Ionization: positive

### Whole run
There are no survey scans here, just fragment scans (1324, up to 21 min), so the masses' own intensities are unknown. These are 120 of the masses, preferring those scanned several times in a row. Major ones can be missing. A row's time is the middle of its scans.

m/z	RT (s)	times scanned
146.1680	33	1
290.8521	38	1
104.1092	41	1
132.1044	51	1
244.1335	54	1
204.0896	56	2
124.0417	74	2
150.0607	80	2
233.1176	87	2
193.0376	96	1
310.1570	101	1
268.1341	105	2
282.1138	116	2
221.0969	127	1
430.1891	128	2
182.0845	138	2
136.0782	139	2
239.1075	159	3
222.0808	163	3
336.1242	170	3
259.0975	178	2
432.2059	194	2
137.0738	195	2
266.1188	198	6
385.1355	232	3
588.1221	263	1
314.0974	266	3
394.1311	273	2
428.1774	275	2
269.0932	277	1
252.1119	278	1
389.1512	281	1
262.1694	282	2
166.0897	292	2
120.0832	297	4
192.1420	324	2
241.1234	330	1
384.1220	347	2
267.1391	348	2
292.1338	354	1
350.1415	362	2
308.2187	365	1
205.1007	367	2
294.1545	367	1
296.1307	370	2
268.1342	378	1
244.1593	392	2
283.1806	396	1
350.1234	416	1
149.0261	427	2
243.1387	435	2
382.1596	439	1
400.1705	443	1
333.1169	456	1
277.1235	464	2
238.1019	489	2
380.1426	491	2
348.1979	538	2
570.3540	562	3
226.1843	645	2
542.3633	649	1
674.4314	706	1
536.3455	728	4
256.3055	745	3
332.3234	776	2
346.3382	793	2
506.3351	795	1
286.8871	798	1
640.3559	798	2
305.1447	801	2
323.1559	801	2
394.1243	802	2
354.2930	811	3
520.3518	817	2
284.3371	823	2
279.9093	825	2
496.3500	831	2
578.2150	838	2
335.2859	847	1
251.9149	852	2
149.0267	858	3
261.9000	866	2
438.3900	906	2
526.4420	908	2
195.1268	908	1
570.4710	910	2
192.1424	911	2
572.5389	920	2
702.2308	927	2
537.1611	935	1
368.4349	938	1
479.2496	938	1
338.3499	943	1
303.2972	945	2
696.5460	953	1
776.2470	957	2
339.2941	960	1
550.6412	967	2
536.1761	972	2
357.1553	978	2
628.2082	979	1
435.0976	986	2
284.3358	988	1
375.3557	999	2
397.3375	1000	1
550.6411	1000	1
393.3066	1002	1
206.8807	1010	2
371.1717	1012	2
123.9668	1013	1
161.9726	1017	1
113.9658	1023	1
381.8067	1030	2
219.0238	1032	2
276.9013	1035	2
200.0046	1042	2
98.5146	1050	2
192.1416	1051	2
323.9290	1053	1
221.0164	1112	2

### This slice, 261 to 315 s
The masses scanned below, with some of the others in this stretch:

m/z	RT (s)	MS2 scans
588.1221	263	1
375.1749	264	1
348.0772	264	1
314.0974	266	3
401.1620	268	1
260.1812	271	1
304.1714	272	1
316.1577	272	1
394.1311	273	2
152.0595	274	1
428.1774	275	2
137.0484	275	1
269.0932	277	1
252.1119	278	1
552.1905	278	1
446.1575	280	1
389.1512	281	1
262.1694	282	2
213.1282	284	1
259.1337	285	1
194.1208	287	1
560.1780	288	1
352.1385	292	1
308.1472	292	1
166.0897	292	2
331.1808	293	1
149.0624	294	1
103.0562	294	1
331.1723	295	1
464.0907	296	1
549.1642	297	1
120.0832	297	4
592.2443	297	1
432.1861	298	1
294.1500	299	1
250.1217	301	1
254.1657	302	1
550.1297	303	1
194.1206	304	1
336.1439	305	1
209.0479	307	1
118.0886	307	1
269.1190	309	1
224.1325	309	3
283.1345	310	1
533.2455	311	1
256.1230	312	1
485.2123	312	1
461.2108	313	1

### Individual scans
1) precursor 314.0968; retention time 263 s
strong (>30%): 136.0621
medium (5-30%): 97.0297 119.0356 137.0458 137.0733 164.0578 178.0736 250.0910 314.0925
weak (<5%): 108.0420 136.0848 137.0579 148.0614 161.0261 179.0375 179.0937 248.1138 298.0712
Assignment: Tentatively 5'-Deoxy-5'-(methylsulfinyl)adenosine, C[S+]([O-])CC1OC(n2cnc3c(N)ncnc32)C(O)C1O (C11H15N5O4S, [M+H]+). (p = 0.68). Class: 5'-deoxyribonucleosides.
Peaks:
- 97.0297 C5H5O2+
- 137.0458 C5H5N4O+
- 161.0261 C6H9O3S+
- 164.0578 C6H6N5O+
- 178.0736 C7H8N5O+
- 250.0910 C10H12N5O3+
- 314.0925 C11H16N5O4S+ precursor
Chance of each structure for C11H15N5O4S [M+H]+:
- 5'-Deoxy-5'-(methylsulfinyl)adenosine, C[S+]([O-])CC1OC(n2cnc3c(N)ncnc32)C(O)C1O: 0.68
- something else: 0.32

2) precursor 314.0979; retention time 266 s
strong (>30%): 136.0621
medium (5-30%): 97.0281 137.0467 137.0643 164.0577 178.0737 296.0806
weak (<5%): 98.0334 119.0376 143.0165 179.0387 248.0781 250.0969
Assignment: [M+H]+ of C11H15N5O4S, probably 5'-Deoxy-5'-(methylsulfinyl)adenosine, C[S+]([O-])CC1OC(n2cnc3c(N)ncnc32)C(O)C1O. (p = 0.70).
Peaks:
- 97.0281 C5H5O2+
- 137.0467 C5H5N4O+
- 164.0577 C6H6N5O+
- 296.0806 C11H14N5O3S+
Chance of each structure for C11H15N5O4S [M+H]+:
- 5'-Deoxy-5'-(methylsulfinyl)adenosine, C[S+]([O-])CC1OC(n2cnc3c(N)ncnc32)C(O)C1O: 0.70
- something else: 0.30

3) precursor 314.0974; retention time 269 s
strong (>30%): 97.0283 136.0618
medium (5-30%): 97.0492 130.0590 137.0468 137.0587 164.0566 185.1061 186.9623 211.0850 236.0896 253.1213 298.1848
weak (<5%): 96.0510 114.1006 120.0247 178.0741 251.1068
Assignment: Tentatively 5'-Deoxy-5'-(methylsulfinyl)adenosine, C[S+]([O-])CC1OC(n2cnc3c(N)ncnc32)C(O)C1O (C11H15N5O4S, [M+H]+). (p = 0.61). Class: 5'-deoxyribonucleosides. A better scan would help confirm this.
Peaks:
- 97.0283 C5H5O2+
- 137.0468 C5H5N4O+
- 137.0587 C8H9O2+
- 164.0566 C6H6N5O+
Chance of each structure for C11H15N5O4S [M+H]+:
- 5'-Deoxy-5'-(methylsulfinyl)adenosine, C[S+]([O-])CC1OC(n2cnc3c(N)ncnc32)C(O)C1O: 0.61
- something else: 0.39

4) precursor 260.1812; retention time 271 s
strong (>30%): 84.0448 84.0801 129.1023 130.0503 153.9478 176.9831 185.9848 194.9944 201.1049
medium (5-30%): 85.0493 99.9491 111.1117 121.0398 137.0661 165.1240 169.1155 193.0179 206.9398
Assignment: Mass differences fit C3H9N to 201.1049, C3H9NO2 to 169.1155. Fragments with one fitting formula: 84.0801 C5H10N+.

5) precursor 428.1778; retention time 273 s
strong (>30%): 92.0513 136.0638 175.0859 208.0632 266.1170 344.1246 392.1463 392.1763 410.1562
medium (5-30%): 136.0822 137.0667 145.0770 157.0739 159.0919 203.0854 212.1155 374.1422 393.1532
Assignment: Mass differences fit 3 H2O to 374.1422.

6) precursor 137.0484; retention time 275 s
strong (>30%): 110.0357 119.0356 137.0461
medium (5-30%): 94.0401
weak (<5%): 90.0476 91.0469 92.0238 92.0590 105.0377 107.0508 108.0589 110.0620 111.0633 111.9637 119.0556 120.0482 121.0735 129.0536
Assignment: Likely formula C5H4N4O ([M+H]+, ion C5H5N4O+). A better scan would help confirm this. (p = 0.93).
Peaks:
- 92.0238 C4H2N3+
- 94.0401 C4H4N3+
- 110.0357 C4H4N3O+
- 119.0356 C5H3N4+
- 137.0461 C5H5N4O+ precursor
Chance of each structure for C5H4N4O [M+H]+:
- Allopurinol, Oc1ncnc2n[nH]cc12: 0.20
- 1-hydroxypurine, On1cnc2ncnc-2c1: 0.16
- 1-hydroxypyrazolo[3,4-d]pyrimidine, On1ncc2cncnc21: 0.11
- 9-hydroxypurine, On1cnc2cncnc21: 0.09
- 3-hydroxypurine, On1cncc2ncnc1-2: 0.04
- something else: 0.40

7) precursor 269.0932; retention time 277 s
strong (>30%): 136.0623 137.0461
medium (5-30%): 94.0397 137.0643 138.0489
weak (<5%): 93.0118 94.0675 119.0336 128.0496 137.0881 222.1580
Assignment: [M+H]+ of C10H12N4O5, probably Inosine, O=c1nc[nH]c2c1ncn2C1OC(CO)C(O)C1O. (p = 0.86).
Peaks:
- 94.0397 C4H4N3+
- 136.0623 C4H10NO4+
- 137.0461 C5H5N4O+ (*n1cnc2c(=O)nc[nH]c21)
Chance of each structure for C10H12N4O5 [M+H]+:
- Inosine, O=c1nc[nH]c2c1ncn2C1OC(CO)C(O)C1O: 0.86
- something else: 0.14

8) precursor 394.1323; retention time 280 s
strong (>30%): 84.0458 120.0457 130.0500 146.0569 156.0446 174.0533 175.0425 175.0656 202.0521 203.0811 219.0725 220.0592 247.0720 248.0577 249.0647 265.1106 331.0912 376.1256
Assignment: Fragments with one fitting formula: 84.0458 C4H6NO+. Tentative formulas, best first: C18H22FN3O4P+ 0.28.

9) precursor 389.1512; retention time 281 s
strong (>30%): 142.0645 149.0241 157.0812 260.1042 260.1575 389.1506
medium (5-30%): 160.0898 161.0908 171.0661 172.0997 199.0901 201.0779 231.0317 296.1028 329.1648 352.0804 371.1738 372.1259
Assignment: Mass differences fit C5H7NO3 to 260.1042. Tentative formulas, best first: C23H21N2O4+ 0.71; C15H25N4O6S+ 0.28. If right, neutral C23H20N2O4, [M+H]+. Under C23H21N2O4+: fragment formulas: 372.1259 C23H18NO4+, 171.0661 C8H11O4+, 149.0241 C8H5O3+, 142.0645 C10H8N+.

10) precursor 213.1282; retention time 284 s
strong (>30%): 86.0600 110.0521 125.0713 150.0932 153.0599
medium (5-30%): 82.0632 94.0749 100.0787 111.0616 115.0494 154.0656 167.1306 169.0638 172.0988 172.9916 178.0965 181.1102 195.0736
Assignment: Unknown.

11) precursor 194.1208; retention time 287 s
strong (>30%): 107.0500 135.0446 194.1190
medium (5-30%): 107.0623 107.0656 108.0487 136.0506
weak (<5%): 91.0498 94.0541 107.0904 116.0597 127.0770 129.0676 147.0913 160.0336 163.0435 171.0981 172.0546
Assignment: Tentative composition C11H16NO2+. A better scan would help confirm this. (p = 0.77).
Peaks:
- 107.0500 C7H7O+
- 127.0770 C7H11O2+
- 135.0446 C8H7O2+
- 194.1190 C11H16NO2+ precursor

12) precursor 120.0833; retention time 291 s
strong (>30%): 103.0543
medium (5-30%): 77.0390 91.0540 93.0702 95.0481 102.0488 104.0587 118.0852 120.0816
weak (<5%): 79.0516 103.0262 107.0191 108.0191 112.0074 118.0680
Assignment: Composition C8H10N+; not identified further. A better scan would help confirm this. (p = 0.96).
Peaks:
- 77.0390 C6H5+
- 91.0540 C7H7+
- 93.0702 C7H9+
- 103.0543 C8H7+
- 120.0816 C8H10N+ precursor

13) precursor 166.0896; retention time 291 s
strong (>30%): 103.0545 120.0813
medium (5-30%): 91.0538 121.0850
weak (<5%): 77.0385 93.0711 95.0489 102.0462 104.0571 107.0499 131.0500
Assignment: Best structure, with high confidence: Phenylalanine, NC(Cc1ccccc1)C(=O)O (C9H11NO2, [M+H]+). (p = 0.94).
Peaks:
- 91.0538 C7H7+ benzyl/tropylium
- 93.0711 C7H9+ (*Cc1ccccc1)
- 103.0545 C8H7+
- 120.0813 C8H10N+ phenylalanine immonium
Chance of each structure for C9H11NO2 [M+H]+:
- Phenylalanine, NC(Cc1ccccc1)C(=O)O: 0.94
- something else: 0.06

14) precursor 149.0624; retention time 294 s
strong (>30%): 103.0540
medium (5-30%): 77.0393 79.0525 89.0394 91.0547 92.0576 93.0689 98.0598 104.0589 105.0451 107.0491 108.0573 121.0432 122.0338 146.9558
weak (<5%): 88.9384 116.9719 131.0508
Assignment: Likely formula C9H8O2 ([M+H]+, ion C9H9O2+). (p = 0.79).
Peaks:
- 77.0393 C6H5+
- 79.0525 C6H7+
- 89.0394 C7H5+
- 91.0547 C7H7+
- 93.0689 C7H9+
- 103.0540 C8H7+
- 107.0491 C7H7O+
- 131.0508 C9H7O+

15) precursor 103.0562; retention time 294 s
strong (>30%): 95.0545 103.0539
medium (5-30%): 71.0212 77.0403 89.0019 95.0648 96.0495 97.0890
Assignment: Tentative composition C8H7+. A better scan would help confirm this.

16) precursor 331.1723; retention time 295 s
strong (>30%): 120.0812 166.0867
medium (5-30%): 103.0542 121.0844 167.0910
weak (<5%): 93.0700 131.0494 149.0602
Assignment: Elutes with scan 13, and the two masses fit one molecule, C9H11NO2, as [M+H]+ there and [2M+H]+ here. The ion is then C18H23N2O4+.
Peaks:
- 103.0542 C8H7+
- 120.0812 C8H10N+
- 166.0867 C9H12NO2+

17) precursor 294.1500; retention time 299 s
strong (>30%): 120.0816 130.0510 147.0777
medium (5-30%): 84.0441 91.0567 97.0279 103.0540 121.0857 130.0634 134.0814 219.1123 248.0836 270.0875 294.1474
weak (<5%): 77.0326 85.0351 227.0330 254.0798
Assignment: Likely formula C14H19N3O4 ([M+H]+, ion C14H20N3O4+). (p = 0.85).
Peaks:
- 84.0441 C4H6NO+
- 97.0279 C5H5O2+
- 103.0540 C8H7+
- 120.0816 C8H10N+
- 130.0510 C5H8NO3+
- 134.0814 C5H12NO3+
- 147.0777 C5H11N2O3+
- 219.1123 C12H15N2O2+
- 294.1474 C14H20N3O4+ precursor
Chance of each structure for C14H19N3O4 [M+H]+:
- Phe-Gln, NC(=O)CCC(NC(=O)C(N)Cc1ccccc1)C(=O)O: 0.14
- Phenylalanyl-Gamma-glutamate, NC(CCC(=O)NC(=O)C(N)Cc1ccccc1)C(=O)O: 0.06
- CC(C(=O)NC(CCC(N)=O)C(=O)O)c1ccc(N)cc1 (in silico): 0.03
- something else: 0.77

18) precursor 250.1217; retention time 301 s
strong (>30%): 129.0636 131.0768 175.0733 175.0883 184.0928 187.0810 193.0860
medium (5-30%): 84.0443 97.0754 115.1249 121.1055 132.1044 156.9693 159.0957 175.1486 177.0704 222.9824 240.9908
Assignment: Mass differences fit C2H5NO2 to 175.0883. Fragments with one fitting formula: 115.1249 C6H15N2+.

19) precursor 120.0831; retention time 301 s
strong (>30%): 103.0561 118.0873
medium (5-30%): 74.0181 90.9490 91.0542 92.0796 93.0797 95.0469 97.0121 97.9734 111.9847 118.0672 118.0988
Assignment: Mass differences fit NH3 to 103.0561.

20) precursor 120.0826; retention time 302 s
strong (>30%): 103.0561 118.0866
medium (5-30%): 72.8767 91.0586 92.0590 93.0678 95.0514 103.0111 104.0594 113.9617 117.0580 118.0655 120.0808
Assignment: Composition C8H10N+; not identified further. A better scan would help confirm this. Much of the strong signal is not assigned to this ion.

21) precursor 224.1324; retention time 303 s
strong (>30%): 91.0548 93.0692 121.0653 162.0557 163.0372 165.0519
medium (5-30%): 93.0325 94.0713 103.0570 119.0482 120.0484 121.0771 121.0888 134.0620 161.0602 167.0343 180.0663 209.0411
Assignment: Tentative composition C12H18NO3+. A better scan would help confirm this. (p = 0.87).
Peaks:
- 91.0548 C7H7+
- 93.0325 C6H5O+
- 93.0692 C7H9+
- 119.0482 C8H7O+
- 121.0653 C8H9O+
- 134.0620 C8H8NO+
- 161.0602 C10H9O2+
- 162.0557 C9H8NO2+
- 180.0663 C9H10NO3+

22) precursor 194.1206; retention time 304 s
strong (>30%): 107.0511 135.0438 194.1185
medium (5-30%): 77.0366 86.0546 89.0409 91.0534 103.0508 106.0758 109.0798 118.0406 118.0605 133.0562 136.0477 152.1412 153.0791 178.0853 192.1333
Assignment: Composition C11H16NO2+; not identified further. (p = 0.94).
Peaks:
- 91.0534 C7H7+
- 107.0511 C7H7O+
- 135.0438 C8H7O2+
- 178.0853 C10H12NO2+
- 194.1185 C11H16NO2+ precursor

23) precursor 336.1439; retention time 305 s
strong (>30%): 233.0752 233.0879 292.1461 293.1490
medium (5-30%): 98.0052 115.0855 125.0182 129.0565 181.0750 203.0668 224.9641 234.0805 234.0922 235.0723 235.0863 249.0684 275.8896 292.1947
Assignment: Fragments with one fitting formula: 115.0855 C5H11N2O+.

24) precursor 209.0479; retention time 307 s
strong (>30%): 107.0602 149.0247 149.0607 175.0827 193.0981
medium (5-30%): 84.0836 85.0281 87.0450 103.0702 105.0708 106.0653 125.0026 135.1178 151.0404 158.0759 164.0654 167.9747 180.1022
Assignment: Mass differences fit C2H4O2 to 149.0247. Fragments with one fitting formula: 87.0450 C4H7O2+.

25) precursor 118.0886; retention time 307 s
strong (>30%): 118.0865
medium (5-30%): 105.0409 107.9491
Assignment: Tentative composition C5H12NO2+. A better scan would help confirm this.

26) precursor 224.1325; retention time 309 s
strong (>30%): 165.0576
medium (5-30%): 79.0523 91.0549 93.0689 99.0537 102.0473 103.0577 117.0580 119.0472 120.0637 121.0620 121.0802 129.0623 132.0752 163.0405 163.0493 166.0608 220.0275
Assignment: Composition C12H18NO3+; not identified further. A better scan would help confirm this. Much of the strong signal is not assigned to this ion.

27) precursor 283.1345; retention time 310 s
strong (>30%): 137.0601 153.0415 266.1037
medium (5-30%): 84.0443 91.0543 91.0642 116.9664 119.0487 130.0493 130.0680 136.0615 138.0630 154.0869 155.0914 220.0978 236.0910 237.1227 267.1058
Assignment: Likely formula C13H18N2O5 ([M+H]+, ion C13H19N2O5+). (p = 0.77).
Peaks:
- 84.0443 C4H6NO+
- 91.0543 C7H7+
- 119.0487 C8H7O+
- 130.0493 C5H8NO3+
- 136.0615 C4H10NO4+
- 137.0601 C8H9O2+
- 154.0869 C8H12NO2+
- 220.0978 C12H14NO3+
- 236.0910 C12H14NO4+
- 237.1227 C12H17N2O3+
- 266.1037 C13H16NO5+
Chance of each structure for C13H18N2O5 [M+H]+:
- NC(=O)CCC(NCCc1ccc(O)c(O)c1)C(=O)O: 0.18
- NC(CCC(=O)NCCc1ccc(O)c(O)c1)C(=O)O: 0.06
- something else: 0.76

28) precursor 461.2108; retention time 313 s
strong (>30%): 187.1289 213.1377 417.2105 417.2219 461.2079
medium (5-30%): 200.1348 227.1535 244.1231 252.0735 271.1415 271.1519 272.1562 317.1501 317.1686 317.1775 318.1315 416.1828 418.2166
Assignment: Mass differences fit CH3NO to 416.1828.

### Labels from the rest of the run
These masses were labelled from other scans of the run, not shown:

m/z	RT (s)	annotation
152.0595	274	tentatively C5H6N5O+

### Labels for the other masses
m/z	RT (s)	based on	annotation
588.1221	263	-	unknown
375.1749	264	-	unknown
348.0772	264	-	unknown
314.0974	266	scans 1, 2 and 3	likely 5'-Deoxy-5'-(methylsulfinyl)adenosine, C11H15N5O4S [M+H]+
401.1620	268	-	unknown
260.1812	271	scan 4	unknown
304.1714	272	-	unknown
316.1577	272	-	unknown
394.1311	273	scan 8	unknown
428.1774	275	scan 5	unknown
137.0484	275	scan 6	probably C5H4N4O [M+H]+
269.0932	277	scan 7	likely Inosine, C10H12N4O5 [M+H]+
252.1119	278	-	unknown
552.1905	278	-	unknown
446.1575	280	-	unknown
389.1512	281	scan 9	unknown
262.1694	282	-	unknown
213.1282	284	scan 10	unknown
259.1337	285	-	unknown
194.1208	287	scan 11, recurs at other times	tentatively C11H16NO2+ (perhaps background, or a peak's tail)
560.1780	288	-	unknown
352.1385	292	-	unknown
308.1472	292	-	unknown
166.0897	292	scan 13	Phenylalanine, C9H11NO2 [M+H]+
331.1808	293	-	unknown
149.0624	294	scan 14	probably C9H8O2 [M+H]+
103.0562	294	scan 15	tentatively C8H7+
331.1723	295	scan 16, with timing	probably [2M+H]+ of the molecule that gives 166.0897 (Phenylalanine)
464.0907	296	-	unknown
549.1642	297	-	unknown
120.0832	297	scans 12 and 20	probably C8H10N+
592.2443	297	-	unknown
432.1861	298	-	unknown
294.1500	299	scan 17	probably C14H19N3O4 [M+H]+
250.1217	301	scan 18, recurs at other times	unknown (perhaps background, or a peak's tail)
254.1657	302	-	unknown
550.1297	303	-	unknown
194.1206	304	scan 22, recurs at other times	C11H16NO2+ (perhaps background, or a peak's tail)
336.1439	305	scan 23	unknown
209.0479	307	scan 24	unknown
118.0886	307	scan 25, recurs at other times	tentatively C5H12NO2+ (perhaps background, or a peak's tail)
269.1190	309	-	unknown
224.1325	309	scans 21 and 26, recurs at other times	tentatively C12H18NO3+ (perhaps background, or a peak's tail)
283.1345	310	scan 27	probably C13H18N2O5 [M+H]+
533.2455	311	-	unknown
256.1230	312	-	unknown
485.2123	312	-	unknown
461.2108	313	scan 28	unknown

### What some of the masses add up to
- At 292 s, 2 masses probably come from one molecule, Phenylalanine (C9H11NO2): 166.0897 [M+H]+ and 331.1723 [2M+H]+.